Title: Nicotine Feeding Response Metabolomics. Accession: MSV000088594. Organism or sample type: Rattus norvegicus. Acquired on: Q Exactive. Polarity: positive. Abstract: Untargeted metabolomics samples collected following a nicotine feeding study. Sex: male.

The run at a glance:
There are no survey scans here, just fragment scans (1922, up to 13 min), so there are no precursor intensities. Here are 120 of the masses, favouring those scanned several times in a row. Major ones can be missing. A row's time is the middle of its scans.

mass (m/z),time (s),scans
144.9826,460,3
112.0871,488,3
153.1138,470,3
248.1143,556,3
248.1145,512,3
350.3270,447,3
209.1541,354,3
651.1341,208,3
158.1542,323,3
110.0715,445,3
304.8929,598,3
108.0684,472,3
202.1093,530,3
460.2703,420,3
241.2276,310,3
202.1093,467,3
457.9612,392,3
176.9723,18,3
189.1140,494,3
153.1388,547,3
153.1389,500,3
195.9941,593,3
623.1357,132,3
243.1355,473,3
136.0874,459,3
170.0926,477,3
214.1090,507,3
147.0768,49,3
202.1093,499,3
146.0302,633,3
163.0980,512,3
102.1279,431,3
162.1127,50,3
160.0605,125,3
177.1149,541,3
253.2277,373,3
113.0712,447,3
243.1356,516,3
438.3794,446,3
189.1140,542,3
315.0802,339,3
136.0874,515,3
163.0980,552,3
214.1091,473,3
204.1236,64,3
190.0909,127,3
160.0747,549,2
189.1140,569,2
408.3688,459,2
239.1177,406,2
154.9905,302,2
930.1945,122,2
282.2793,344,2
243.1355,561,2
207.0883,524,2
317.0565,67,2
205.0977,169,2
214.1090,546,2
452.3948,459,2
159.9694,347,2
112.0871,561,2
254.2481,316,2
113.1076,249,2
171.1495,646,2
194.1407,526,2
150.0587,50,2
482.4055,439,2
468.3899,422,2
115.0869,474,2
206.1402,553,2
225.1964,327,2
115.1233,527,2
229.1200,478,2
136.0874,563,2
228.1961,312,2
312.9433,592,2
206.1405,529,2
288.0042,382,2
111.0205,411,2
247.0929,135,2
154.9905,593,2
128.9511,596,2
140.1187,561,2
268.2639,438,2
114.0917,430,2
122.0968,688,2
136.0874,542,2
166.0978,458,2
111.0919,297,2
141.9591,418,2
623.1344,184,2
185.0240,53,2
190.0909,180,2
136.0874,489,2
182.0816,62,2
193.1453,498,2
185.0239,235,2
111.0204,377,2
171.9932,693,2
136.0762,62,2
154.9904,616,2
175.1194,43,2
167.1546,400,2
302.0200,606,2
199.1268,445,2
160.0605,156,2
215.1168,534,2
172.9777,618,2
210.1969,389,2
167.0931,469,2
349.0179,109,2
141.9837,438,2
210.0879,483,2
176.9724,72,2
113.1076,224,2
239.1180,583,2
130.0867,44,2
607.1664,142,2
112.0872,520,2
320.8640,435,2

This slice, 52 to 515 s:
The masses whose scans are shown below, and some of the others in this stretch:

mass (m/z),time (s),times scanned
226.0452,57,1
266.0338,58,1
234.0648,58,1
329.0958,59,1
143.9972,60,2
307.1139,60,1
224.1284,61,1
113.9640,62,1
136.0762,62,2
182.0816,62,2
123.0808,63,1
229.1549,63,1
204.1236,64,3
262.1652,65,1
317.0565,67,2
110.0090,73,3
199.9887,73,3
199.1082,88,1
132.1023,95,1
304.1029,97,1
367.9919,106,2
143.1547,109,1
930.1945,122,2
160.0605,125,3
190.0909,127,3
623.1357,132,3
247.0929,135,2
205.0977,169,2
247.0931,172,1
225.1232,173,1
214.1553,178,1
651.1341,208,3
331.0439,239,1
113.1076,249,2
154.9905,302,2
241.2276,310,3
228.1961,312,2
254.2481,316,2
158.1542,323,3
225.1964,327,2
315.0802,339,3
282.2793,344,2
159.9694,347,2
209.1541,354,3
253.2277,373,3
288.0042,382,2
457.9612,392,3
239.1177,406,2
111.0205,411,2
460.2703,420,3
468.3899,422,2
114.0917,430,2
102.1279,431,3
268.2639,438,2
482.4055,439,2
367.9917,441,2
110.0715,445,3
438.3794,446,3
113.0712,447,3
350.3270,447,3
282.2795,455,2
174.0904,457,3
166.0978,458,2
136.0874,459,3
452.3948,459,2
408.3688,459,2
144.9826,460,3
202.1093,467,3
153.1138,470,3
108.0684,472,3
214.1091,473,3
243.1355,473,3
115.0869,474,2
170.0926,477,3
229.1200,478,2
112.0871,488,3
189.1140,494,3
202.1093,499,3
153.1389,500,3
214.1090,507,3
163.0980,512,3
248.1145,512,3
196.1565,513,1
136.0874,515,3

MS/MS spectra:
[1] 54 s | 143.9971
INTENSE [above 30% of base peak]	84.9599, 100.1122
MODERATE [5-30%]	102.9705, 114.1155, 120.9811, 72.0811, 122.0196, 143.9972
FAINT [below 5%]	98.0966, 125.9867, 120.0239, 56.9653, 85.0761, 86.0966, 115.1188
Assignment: Reads as calcium adduct ion (CaC4H5N2Na+). This scan alone may not settle the call. (p = 0.78)

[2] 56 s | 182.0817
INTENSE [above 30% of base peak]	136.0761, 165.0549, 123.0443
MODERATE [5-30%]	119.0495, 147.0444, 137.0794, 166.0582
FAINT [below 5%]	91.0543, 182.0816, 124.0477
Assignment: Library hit: Tyrosine; C9H11NO3; [M+H]+; NC(Cc1ccc(O)cc1)C(=O)O. Class: Organic acids and derivatives / Carboxylic acids and derivatives.
Peak formulas, by exact mass: 182.0816: C9H12NO3+ (precursor); 165.0549: C9H9O3+ (loss of NH3); 147.0444: C9H7O2+ (loss of H2O + NH3); 136.0761: C8H10NO+ (loss of CH2O2); 123.0443: C7H7O2+ (loss of C2H5NO); 119.0495: C8H7O+ (loss of CH5NO2); 91.0543: C7H7+ (loss of C2H5NO3)

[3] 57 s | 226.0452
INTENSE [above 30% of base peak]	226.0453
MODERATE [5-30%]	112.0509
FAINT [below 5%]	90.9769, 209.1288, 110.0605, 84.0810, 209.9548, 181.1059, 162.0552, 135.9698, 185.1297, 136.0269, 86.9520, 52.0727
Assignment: Appears at about the same time as scan 2, and together they fit one molecule, C9H11NO3, as [M+H]+ there and [M+2Na-H]+ here. Without that clue: Unknown.

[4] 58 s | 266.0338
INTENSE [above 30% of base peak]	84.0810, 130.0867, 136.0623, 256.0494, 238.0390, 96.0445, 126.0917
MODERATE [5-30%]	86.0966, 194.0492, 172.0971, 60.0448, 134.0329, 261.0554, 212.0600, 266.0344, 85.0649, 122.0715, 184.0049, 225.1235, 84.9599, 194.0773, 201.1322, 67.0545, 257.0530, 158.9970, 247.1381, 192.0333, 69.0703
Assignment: Mass differences fit CO to 238.0390. Low-mass fragments fit 130.0867 C6H12NO2+, 126.0917 C7H12NO+, 122.0715 C6H8N3+, 84.0810 C5H10N+, 69.0703 C5H9+, 67.0545 C5H7+, 60.0448 C2H6NO+. Possible markers: 84.0810 (lysine or pipecolate immonium).

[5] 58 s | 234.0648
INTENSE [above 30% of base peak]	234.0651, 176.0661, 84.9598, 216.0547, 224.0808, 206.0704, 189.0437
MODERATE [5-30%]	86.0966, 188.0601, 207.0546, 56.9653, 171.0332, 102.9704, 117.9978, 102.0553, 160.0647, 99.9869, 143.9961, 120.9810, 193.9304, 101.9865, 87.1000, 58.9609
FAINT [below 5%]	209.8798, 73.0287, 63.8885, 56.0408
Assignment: Reads as calcium adduct ion (CaC7H16NO5+). (p = 0.56)

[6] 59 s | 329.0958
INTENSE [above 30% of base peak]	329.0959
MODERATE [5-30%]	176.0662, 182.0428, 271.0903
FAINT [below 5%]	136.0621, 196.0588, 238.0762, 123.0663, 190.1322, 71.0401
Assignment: Likely formula C11H18N2O8 ([M+Na]+, ion C11H18N2NaO8+).

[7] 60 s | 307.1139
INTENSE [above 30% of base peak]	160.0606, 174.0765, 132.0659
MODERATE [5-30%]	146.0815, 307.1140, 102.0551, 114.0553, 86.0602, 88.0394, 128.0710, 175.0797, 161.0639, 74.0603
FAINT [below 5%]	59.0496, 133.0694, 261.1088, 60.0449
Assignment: Elutes with scan 6, and together they fit one molecule, C11H18N2O8, as [M+Na]+ there and [M+H]+ here. The ion is then C11H19N2O8+.
Peak formulas, by exact mass: 307.1140: C11H19N2O8+ (precursor); 261.1088: C10H17N2O6+ (loss of CH2O2); 174.0765: C7H12NO4+; 160.0606: C6H10NO4+; 146.0815: C6H12NO3+; 132.0659: C5H10NO3+; 128.0710: C6H10NO2+; 114.0553: C5H8NO2+; 102.0551: C4H8NO2+; 88.0394: C3H6NO2+; 86.0602: C4H8NO+; 74.0603: C3H8NO+; 59.0496: C3H7O+
Possible structures for C11H18N2O8 [M+H]+ (probability): CC(C(=O)O)N(CCN(CC(=O)O)CC(=O)O)CC(=O)O 14%; COC(=O)CN(CCN(CC(=O)O)CC(=O)O)CC(=O)O (in silico) 4%; CC(CN(CC(=O)O)CC(=O)O)N(CC(=O)O)CC(=O)O 3%; other 79%

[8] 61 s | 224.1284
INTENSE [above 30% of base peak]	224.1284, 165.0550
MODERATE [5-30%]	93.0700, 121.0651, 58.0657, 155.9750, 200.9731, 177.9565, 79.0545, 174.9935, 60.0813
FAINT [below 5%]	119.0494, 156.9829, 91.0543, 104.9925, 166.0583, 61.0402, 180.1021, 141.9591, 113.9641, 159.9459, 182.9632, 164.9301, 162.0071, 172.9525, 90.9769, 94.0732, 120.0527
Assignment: Ion formula C12H18NO3+; adduct and structure open. (p = 1.00).
Peak formulas, by exact mass: 224.1284: C12H18NO3+ (precursor); 180.1021: C10H14NO2+ (loss of C2H4O); 165.0550: C9H9O3+ (loss of C3H9N); 121.0651: C8H9O+; 119.0494: C8H7O+; 93.0700: C7H9+; 91.0543: C7H7+; 79.0545: C6H7+; 60.0813: C3H10N+; 58.0657: C3H8N+

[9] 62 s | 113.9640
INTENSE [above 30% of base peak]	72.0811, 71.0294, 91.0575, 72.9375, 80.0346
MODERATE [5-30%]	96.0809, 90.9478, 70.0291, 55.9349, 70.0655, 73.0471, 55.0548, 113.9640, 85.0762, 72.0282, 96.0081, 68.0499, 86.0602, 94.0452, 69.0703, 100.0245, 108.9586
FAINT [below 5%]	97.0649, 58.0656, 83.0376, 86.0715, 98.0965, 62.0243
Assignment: Reads as iron adduct ion (FeC2H4NO+). This scan alone may not settle the call. (p = 0.95)

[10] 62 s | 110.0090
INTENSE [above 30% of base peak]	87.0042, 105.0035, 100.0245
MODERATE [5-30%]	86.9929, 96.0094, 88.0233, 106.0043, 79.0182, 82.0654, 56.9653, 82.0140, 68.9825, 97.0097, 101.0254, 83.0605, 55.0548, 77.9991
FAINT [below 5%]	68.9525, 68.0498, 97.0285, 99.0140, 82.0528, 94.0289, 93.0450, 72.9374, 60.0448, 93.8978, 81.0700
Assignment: Reads as magnesium adduct ion (MgC3H4NO2+). (p = 0.94)

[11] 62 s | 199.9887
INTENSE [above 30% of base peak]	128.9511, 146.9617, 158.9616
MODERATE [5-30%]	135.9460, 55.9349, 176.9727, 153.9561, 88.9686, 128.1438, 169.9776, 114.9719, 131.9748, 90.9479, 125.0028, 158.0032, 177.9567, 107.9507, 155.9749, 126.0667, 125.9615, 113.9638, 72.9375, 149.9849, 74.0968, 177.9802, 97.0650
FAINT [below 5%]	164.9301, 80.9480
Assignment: Reads as inorganic or metal-containing ion. (p = 0.80)

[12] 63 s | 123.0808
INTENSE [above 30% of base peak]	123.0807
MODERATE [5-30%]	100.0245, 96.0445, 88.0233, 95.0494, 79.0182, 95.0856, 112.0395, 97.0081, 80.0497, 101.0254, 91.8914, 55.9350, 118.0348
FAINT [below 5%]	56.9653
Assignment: Ion formula C8H11O+; adduct and structure open. Possibly formed in the source.

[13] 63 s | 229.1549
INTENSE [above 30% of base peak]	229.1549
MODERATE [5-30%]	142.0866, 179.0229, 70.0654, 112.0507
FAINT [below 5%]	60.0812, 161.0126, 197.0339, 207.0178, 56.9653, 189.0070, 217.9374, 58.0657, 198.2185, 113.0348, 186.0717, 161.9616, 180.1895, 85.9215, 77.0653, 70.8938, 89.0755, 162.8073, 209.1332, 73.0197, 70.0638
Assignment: Best ion formula, uncertain: C11H21N2O3+.

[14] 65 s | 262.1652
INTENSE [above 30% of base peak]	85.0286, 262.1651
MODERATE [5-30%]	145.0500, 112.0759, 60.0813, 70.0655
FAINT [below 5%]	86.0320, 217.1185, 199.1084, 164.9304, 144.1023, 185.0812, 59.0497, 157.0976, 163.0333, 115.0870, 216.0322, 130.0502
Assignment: acylcarnitine; CAR 5:0;O; C12H23NO5; [M+H]+.
Peak formulas, by exact mass: 262.1651: C12H24NO5+ (precursor); 145.0500: C6H9O4+; 112.0759: C6H10NO+; 85.0286: C4H5O2+; 70.0655: C4H8N+; 60.0813: C3H10N+

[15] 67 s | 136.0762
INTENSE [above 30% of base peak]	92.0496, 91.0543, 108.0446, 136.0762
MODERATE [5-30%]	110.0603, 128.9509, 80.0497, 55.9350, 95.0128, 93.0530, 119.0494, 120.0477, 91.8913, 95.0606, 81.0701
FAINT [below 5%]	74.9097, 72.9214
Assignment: Ion formula C8H10NO+; adduct and structure open. (p = 1.00).
Peak formulas, by exact mass: 136.0762: C8H10NO+ (precursor); 119.0494: C8H7O+ (loss of NH3); 110.0603: C6H8NO+ (loss of C2H2); 108.0446: C6H6NO+ (loss of C2H4); 92.0496: C6H6N+ (loss of C2H4O); 91.0543: C7H7+ (loss of CH3NO); 81.0701: C6H9+ (loss of C2HNO); 80.0497: C5H6N+ (loss of C3H4O)

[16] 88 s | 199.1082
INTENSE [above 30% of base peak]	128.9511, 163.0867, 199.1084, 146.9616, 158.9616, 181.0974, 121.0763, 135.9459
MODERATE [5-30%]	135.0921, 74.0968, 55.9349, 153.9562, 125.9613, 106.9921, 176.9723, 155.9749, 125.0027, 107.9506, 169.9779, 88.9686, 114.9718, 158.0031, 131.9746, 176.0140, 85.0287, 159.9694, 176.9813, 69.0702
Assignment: Best ion formula, uncertain: C9H15N2O3+. This scan alone may not settle the call. Much of the strong signal is not assigned to this ion.

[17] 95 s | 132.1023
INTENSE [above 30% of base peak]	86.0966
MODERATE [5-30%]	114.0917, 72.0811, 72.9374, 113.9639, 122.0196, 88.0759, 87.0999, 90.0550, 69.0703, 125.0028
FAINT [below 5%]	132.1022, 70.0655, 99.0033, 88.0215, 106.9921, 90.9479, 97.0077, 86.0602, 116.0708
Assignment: Likely formula C6H13NO2 ([M+H]+, ion C6H14NO2+). (p = 0.98). Class: Carboxylic acids and derivatives.
Peak formulas, by exact mass: 132.1022: C6H14NO2+ (precursor); 114.0917: C6H12NO+ (loss of H2O); 90.0550: C3H8NO2+ (loss of C3H6); 88.0759: C4H10NO+ (loss of C2H4O); 86.0966: C5H12N+ (loss of CH2O2); 72.0811: C4H10N+ (loss of C2H4O2); 70.0655: C4H8N+ (loss of C2H6O2); 69.0703: C5H9+ (loss of CH5NO2)
Possible structures for C6H13NO2 [M+H]+ (probability): Leucine, CC(C)CC(N)C(=O)O 29%; Isoleucine, CCC(C)C(N)C(=O)O 12%; Norleucine, CCCCC(N)C(=O)O 5%; other 54%

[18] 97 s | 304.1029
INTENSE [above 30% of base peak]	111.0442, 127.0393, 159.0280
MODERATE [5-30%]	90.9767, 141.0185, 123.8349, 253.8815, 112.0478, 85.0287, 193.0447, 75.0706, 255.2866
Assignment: Likely formula C12H14O8 ([M+NH4]+, ion C12H18NO8+). (p = 0.96).
Peak formulas, by exact mass: 141.0185: C6H5O4+; 127.0393: C6H7O3+; 111.0442: C6H7O2+; 85.0287: C4H5O2+
Possible structures for C12H14O8 [M+NH4]+ (probability): O=C(O)C1OC(Oc2cccc(O)c2)C(O)C(O)C1O 21%; Quinol glucuronide, O=C(O)C1OC(Oc2ccc(O)cc2)C(O)C(O)C1O 12%; other 67%

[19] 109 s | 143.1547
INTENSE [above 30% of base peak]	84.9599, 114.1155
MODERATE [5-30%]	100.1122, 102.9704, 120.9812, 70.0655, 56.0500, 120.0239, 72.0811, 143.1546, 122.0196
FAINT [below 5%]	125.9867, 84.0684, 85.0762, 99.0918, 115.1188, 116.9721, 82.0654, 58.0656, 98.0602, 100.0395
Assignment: Likely formula C8H18N2 ([M+H]+, ion C8H19N2+). Much of the strong signal is not assigned to this ion.

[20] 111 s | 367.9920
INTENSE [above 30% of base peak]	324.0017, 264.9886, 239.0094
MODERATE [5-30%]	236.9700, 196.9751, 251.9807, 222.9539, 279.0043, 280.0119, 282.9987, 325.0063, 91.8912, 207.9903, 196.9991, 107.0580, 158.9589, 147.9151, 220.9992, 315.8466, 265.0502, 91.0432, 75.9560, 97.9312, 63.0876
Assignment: Reads as metal adduct ion. (p = 0.78)

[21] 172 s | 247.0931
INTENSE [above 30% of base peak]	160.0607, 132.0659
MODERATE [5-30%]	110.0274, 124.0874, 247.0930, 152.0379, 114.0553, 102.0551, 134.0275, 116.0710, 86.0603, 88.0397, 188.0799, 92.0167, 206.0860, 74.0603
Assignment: Best ion formula, uncertain: C9H15N2O6+. (p = 0.81). Class: Carboxylic acids and derivatives.
Peak formulas, by exact mass: 247.0930: C9H15N2O6+ (precursor); 160.0607: C6H10NO4+ (loss of C3H5NO2); 132.0659: C5H10NO3+; 116.0710: C5H10NO2+; 114.0553: C5H8NO2+; 102.0551: C4H8NO2+; 88.0397: C3H6NO2+; 86.0603: C4H8NO+; 74.0603: C3H8NO+

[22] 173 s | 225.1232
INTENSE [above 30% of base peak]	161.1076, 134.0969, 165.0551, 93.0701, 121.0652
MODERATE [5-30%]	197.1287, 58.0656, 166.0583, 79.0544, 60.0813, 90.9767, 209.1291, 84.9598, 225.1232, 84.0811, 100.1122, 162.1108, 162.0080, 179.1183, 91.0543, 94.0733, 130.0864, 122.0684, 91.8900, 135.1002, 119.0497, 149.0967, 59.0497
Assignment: Ion formula C11H17N2O3+; adduct and structure open. (p = 0.98).
Peak formulas, by exact mass: 225.1232: C11H17N2O3+ (precursor); 197.1287: C10H17N2O2+ (loss of CO); 179.1183: C10H15N2O+ (loss of CH2O2); 165.0551: C9H9O3+ (loss of C2H8N2); 161.1076: C10H13N2+ (loss of CH2O2 + H2O); 149.0967: C10H13O+ (loss of CH4N2O2); 134.0969: C9H12N+ (loss of C2H5NO3); 130.0864: C6H12NO2+ (loss of C5H5NO); 121.0652: C8H9O+; 119.0497: C8H7O+; 100.1122: C6H14N+; 93.0701: C7H9+; 91.0543: C7H7+; 84.0811: C5H10N+; 79.0544: C6H7+; 60.0813: C3H10N+; 59.0497: C3H7O+; 58.0656: C3H8N+

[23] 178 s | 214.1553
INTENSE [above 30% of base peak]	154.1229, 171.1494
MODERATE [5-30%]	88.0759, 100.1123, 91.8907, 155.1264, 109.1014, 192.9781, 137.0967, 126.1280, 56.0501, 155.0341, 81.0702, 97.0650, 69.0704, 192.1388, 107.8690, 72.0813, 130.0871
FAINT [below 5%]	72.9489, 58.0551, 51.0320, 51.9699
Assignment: Likely formula C10H19N3O2 ([M+H]+, ion C10H20N3O2+). (p = 0.86).
Peak formulas, by exact mass: 171.1494: C9H19N2O+ (loss of HNCO); 154.1229: C9H16NO+ (loss of CH4N2O); 137.0967: C9H13O+ (loss of CH7N3O); 130.0871: C6H12NO2+ (loss of C4H8N2); 126.1280: C8H16N+ (loss of C2H4N2O2); 109.1014: C8H13+; 100.1123: C6H14N+; 97.0650: C6H9O+; 88.0759: C4H10NO+; 81.0702: C6H9+; 72.0813: C4H10N+; 69.0704: C5H9+; 56.0501: C3H6N+

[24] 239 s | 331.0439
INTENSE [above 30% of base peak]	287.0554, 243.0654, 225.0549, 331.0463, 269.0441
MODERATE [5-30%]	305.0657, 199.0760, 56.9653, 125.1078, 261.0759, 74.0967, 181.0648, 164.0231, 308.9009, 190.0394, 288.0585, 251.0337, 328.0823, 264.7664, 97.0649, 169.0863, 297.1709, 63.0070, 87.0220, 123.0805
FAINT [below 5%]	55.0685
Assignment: Mass differences fit CO2 to 287.0554. Low-mass fragments fit 125.1078 C7H13N2+, 74.0967 C4H12N+.

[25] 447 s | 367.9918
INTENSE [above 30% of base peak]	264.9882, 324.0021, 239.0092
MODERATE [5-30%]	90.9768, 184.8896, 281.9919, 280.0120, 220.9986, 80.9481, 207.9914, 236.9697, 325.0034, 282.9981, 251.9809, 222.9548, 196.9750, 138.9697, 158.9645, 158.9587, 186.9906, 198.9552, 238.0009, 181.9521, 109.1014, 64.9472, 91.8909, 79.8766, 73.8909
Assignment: Reads as metal adduct ion. (p = 0.78)

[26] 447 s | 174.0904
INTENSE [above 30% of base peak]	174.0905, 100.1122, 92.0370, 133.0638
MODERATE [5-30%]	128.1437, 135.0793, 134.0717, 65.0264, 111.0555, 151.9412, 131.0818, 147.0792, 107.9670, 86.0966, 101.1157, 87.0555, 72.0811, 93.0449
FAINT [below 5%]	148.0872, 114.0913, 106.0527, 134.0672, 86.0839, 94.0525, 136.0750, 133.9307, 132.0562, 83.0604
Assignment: Mass differences fit HCN to 147.0792. Low-mass fragments fit 100.1122 C6H14N+, 86.0966 C5H12N+, 72.0811 C4H10N+.

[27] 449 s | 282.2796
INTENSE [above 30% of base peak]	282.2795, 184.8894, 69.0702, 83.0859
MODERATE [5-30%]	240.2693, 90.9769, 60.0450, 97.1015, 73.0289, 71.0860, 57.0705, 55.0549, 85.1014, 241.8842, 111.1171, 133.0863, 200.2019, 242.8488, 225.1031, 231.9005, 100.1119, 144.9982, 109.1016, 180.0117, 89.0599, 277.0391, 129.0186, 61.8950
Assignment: Ion formula C18H36NO+; adduct and structure open. (p = 0.99).
Peak formulas, by exact mass: 282.2795: C18H36NO+ (precursor); 240.2693: C16H34N+ (loss of C2H2O); 200.2019: C12H26NO+ (loss of C6H10); 111.1171: C8H15+; 109.1016: C8H13+; 100.1119: C6H14N+; 97.1015: C7H13+; 85.1014: C6H13+; 83.0859: C6H11+; 71.0860: C5H11+; 69.0702: C5H9+; 60.0450: C2H6NO+; 57.0705: C4H9+; 55.0549: C4H7+
Possible structures (probability): N-[(2S,3R)-3-hydroxyhexadecan-2-yl]acetamide, CCCCCCCCCCCCCC(O)C(C)NC(C)=O as [M+H-H2O]+ 24%; N-[(E)-hexadec-2-enyl]acetamide, CCCCCCCCCCCCCC=CCNC(C)=O as [M+H]+ 6%; N-(16-hydroxyhexadecyl)acetamide, CC(=O)NCCCCCCCCCCCCCCCCO as [M+H-H2O]+ 5%; other 65%

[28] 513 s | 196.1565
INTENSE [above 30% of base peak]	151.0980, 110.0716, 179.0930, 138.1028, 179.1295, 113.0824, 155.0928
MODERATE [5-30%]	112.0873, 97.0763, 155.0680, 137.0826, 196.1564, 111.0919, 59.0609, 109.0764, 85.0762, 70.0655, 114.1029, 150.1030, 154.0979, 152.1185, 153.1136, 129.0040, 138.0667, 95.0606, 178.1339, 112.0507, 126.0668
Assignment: Best ion formula, uncertain: C9H18N5+. (p = 0.88).
Peak formulas, by exact mass: 196.1564: C9H18N5+ (precursor); 179.1295: C9H15N4+ (loss of NH3); 153.1136: C7H13N4+ (loss of C2H5N); 152.1185: C8H14N3+ (loss of CH4N2); 151.0980: C7H11N4+ (loss of C2H7N); 150.1030: C8H12N3+ (loss of CH6N2); 138.1028: C7H12N3+ (loss of C2H6N2); 137.0826: C6H9N4+ (loss of C3H9N); 114.1029: C5H12N3+ (loss of C4H6N2); 113.0824: C4H9N4+ (loss of C5H9N); 112.0873: C5H10N3+ (loss of C4H8N2); 111.0919: C6H11N2+ (loss of C3H7N3); 110.0716: C5H8N3+ (loss of C4H10N2); 109.0764: C6H9N2+ (loss of C3H9N3); 97.0763: C5H9N2+ (loss of C4H9N3); 95.0606: C5H7N2+; 85.0762: C4H9N2+; 70.0655: C4H8N+; 59.0609: C2H7N2+

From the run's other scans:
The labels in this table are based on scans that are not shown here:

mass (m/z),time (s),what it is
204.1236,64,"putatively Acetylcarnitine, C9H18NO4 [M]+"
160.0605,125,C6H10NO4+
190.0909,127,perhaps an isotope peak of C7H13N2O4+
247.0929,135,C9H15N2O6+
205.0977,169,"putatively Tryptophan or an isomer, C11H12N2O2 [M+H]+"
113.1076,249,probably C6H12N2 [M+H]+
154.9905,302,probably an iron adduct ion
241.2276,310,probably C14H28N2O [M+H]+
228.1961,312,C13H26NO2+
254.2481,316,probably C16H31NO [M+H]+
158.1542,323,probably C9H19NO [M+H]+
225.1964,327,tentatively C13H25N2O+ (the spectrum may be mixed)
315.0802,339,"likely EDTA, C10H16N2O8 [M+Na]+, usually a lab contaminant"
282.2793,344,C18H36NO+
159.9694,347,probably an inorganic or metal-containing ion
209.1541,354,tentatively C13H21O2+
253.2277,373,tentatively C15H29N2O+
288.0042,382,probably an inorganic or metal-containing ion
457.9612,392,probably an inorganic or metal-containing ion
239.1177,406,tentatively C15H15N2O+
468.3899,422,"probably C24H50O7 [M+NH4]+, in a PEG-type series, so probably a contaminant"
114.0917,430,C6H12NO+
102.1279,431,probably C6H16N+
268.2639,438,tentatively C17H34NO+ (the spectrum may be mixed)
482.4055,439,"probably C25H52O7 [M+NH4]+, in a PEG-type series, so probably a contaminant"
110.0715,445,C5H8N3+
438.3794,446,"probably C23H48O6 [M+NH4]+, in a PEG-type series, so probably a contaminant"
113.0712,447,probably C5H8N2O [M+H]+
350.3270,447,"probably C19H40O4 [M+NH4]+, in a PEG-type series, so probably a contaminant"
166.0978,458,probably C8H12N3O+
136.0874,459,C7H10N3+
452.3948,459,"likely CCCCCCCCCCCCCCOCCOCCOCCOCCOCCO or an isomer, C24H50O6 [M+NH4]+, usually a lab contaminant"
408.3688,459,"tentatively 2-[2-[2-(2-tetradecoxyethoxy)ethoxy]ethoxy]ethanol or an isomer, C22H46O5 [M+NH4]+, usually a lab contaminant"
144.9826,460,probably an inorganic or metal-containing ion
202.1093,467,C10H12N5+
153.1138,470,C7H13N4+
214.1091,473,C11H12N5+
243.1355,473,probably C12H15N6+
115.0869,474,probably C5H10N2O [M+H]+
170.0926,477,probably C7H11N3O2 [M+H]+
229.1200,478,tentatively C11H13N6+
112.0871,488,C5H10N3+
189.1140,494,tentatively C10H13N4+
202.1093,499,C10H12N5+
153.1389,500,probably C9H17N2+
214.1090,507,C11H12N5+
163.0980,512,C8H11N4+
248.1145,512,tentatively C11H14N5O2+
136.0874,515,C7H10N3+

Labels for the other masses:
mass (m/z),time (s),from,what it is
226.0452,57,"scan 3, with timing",probably [M+2Na-H]+ of the molecule that gives 182.0816 (putatively Tyrosine)
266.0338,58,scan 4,not assigned
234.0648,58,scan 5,probably a calcium adduct ion
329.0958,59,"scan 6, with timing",probably [M+Na]+ of the molecule that gives 307.1139 (C11H18N2O8)
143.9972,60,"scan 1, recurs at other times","probably a calcium adduct ion (perhaps background, or a peak's tail)"
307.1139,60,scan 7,probably C11H18N2O8 [M+H]+
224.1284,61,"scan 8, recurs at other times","C12H18NO3+ (perhaps background, or a peak's tail)"
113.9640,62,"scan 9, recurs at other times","probably an iron adduct ion (perhaps background, or a peak's tail)"
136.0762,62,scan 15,C8H10NO+
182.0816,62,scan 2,"putatively Tyrosine, C9H11NO3 [M+H]+"
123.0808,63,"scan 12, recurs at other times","probably C8H11O+ (perhaps background, or a peak's tail)"
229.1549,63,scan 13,tentatively C11H21N2O3+
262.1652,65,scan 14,"CAR 5:0;O, C12H23NO5 [M+H]+"
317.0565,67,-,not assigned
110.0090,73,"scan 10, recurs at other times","probably a magnesium adduct ion (perhaps background, or a peak's tail)"
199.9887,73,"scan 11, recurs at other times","probably an inorganic or metal-containing ion (perhaps background, or a peak's tail)"
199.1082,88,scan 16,tentatively C9H15N2O3+ (the spectrum may be mixed)
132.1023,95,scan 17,probably C6H13NO2 [M+H]+
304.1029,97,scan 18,probably C12H14O8 [M+NH4]+
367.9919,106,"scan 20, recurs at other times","probably a metal adduct ion (perhaps background, or a peak's tail)"
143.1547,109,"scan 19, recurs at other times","probably C8H18N2 [M+H]+ (the spectrum may be mixed) (perhaps background, or a peak's tail)"
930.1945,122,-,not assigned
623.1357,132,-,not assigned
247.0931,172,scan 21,tentatively C9H15N2O6+
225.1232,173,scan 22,C11H17N2O3+
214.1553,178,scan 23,probably C10H19N3O2 [M+H]+
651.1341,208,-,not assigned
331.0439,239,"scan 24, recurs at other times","not assigned (perhaps background, or a peak's tail)"
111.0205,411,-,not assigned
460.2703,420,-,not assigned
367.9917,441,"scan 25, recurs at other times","probably a metal adduct ion (perhaps background, or a peak's tail)"
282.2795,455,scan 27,C18H36NO+
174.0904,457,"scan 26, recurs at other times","not assigned (perhaps background, or a peak's tail)"
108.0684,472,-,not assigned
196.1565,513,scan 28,tentatively C9H18N5+

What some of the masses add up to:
- At 60 s, 2 masses probably come from one molecule, C11H18N2O8: 307.1139 [M+H]+ and 329.0958 [M+Na]+.
- At 62 s, 2 masses probably come from one molecule, putatively Tyrosine (C9H11NO3): 182.0816 [M+H]+ and 226.0452 [M+2Na-H]+.